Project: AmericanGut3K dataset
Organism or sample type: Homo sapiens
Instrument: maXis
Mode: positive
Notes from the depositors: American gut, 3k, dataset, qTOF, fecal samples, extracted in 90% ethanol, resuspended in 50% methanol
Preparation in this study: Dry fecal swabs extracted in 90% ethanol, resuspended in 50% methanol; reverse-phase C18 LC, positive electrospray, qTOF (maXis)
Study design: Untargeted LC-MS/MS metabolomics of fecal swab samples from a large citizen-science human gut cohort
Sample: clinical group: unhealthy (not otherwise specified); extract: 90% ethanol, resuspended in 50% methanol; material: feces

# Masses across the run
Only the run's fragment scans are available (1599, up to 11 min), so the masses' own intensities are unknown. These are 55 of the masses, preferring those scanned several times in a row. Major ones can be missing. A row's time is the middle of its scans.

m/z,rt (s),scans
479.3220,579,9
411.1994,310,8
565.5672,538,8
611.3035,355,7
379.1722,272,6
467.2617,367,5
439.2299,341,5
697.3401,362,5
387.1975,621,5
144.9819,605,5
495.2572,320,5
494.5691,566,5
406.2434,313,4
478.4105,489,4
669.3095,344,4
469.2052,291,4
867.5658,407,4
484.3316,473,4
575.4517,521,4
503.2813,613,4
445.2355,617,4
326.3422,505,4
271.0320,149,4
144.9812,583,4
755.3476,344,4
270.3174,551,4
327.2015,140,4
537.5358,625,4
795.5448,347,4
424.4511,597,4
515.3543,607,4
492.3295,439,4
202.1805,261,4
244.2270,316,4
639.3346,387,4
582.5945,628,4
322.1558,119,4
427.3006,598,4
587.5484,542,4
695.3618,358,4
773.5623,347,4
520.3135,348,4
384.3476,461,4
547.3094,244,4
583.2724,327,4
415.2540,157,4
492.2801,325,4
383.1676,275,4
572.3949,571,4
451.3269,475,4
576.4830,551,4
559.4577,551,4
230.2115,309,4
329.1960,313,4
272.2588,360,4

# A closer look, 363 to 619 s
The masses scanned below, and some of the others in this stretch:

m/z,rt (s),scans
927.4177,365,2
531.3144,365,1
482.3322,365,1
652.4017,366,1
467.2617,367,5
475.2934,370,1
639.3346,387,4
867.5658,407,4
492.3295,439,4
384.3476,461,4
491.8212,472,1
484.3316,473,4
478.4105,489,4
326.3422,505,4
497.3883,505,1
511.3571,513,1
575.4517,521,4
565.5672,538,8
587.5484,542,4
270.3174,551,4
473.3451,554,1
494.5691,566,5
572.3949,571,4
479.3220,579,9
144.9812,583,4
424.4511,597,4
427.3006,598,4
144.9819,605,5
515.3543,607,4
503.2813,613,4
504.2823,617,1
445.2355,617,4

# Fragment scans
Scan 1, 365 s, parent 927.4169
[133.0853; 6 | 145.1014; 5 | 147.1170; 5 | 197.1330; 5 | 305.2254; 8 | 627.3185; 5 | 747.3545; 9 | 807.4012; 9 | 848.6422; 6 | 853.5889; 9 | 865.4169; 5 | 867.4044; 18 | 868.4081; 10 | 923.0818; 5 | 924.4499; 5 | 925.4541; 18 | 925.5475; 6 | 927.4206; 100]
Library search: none. Formula: undetermined. Neutral losses: C6H12O6 to 747.3545. Small ions: 147.1170 C11H15+, 145.1014 C11H13+.

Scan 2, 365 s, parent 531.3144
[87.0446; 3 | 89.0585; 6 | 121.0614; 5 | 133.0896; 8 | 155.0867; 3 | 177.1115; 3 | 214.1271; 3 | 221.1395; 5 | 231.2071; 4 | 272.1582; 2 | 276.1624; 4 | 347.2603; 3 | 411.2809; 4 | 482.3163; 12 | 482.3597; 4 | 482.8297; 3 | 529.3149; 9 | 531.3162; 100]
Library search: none. Formula: undetermined. Small ions: 89.0585 C4H9O2+, 87.0446 C4H7O2+. Often a marker: 89.0585 (polyethylene glycol unit); isomers are possible.

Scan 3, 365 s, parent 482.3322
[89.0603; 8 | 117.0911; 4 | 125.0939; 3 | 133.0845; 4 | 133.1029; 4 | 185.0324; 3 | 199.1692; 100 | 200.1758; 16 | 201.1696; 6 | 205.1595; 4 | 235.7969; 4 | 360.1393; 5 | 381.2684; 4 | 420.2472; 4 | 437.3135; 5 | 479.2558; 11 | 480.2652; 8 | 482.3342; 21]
Ion formula probably C23H48NO9+. This spectrum alone may not be enough to confirm it.
Fragment ions:
- 89.0603 C4H9O2+
- 199.1692 C12H23O2+
- 482.3342 C23H48NO9+ precursor

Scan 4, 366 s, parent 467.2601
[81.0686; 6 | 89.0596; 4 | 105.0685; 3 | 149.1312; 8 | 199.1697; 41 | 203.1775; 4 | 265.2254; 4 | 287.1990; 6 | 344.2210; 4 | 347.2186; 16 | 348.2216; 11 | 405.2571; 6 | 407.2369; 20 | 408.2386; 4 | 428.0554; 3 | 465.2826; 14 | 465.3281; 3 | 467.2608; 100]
C23H40NaO8+; most likely C23H40O8 as [M+Na]+. No structure assigned.
Fragment ions:
- 89.0596 C4H9O2+
- 149.1312 C11H17+
- 199.1697 C12H23O2+
- 287.1990 C17H28NaO2+ loss of C6H12O6
- 347.2186 C19H32NaO4+ loss of C4H8O4
- 407.2369 C21H36NaO6+ loss of C2H4O2
- 467.2608 C23H40NaO8+ precursor

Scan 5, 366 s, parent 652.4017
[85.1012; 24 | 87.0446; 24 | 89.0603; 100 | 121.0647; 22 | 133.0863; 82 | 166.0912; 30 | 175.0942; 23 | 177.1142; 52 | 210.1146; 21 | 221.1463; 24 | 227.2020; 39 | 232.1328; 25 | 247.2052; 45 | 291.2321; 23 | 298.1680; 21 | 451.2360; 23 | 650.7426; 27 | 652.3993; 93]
Ion formula probably C35H58NO10+. This spectrum alone may not be enough to confirm it.
Fragment ions:
- 85.1012 C6H13+
- 87.0446 C4H7O2+
- 121.0647 C8H9O+
- 232.1328 C14H18NO2+
- 247.2052 C17H27O+
- 291.2321 C19H31O2+
- 652.3993 C35H58NO10+ precursor

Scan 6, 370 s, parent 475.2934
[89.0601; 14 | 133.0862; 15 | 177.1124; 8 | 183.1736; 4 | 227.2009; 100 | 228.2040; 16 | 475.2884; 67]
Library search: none. Formula: undetermined. Small ions: 89.0601 C4H9O2+.

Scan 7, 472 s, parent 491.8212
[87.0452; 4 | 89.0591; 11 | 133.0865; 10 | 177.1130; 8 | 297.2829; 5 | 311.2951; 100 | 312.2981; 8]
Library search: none. Formula: undetermined. Small ions: 89.0591 C4H9O2+.

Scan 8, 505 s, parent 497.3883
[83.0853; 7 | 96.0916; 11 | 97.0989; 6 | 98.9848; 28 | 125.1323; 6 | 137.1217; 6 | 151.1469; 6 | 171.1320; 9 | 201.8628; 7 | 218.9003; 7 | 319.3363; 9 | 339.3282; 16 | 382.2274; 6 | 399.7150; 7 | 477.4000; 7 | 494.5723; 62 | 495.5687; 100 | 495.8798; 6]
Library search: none. Formula: undetermined. Small ions: 125.1323 C9H17+, 83.0853 C6H11+.

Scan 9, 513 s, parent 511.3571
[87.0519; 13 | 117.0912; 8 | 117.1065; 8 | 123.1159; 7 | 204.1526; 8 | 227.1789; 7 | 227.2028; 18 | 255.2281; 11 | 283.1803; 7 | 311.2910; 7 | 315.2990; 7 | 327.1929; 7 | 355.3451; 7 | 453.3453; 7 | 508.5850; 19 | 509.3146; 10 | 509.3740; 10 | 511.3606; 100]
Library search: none. Formula: undetermined. Small ions: 123.1159 C9H15+, 117.0912 C6H13O2+.

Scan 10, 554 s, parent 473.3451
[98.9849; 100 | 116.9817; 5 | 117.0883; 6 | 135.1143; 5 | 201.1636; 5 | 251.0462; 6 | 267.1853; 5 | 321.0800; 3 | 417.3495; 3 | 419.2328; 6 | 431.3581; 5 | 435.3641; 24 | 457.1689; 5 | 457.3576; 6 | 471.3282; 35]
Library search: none. Tentative formulas, best first: C24H50NaO7+, score 0.16.

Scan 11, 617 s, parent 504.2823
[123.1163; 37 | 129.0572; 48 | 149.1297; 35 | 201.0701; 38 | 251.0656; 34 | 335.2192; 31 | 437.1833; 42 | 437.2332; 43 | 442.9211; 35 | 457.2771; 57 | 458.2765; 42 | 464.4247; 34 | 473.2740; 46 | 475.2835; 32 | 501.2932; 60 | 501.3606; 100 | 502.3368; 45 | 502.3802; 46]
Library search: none. Formula: undetermined. Neutral losses: CH2O2 to 458.2765. Small ions: 123.1163 C9H15+.

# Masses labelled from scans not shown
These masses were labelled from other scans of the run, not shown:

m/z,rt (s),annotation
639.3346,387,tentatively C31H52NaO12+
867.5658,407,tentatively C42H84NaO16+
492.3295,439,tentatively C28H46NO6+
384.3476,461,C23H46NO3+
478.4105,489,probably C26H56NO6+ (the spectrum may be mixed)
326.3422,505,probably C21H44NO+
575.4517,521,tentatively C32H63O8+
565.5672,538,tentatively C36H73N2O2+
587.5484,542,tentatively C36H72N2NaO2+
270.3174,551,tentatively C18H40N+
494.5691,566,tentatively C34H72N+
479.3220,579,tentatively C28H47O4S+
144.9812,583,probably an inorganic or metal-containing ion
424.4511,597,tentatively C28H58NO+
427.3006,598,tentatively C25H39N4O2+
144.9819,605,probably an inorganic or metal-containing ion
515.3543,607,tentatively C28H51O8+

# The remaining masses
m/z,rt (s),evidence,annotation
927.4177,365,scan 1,not assigned
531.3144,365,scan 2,not assigned
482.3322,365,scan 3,tentatively C23H48NO9+
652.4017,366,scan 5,tentatively C35H58NO10+
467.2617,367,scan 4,probably C23H40O8 [M+Na]+
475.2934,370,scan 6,not assigned
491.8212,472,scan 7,not assigned
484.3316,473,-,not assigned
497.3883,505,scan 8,not assigned
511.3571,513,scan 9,not assigned
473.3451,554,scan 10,not assigned
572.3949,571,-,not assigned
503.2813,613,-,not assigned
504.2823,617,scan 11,not assigned
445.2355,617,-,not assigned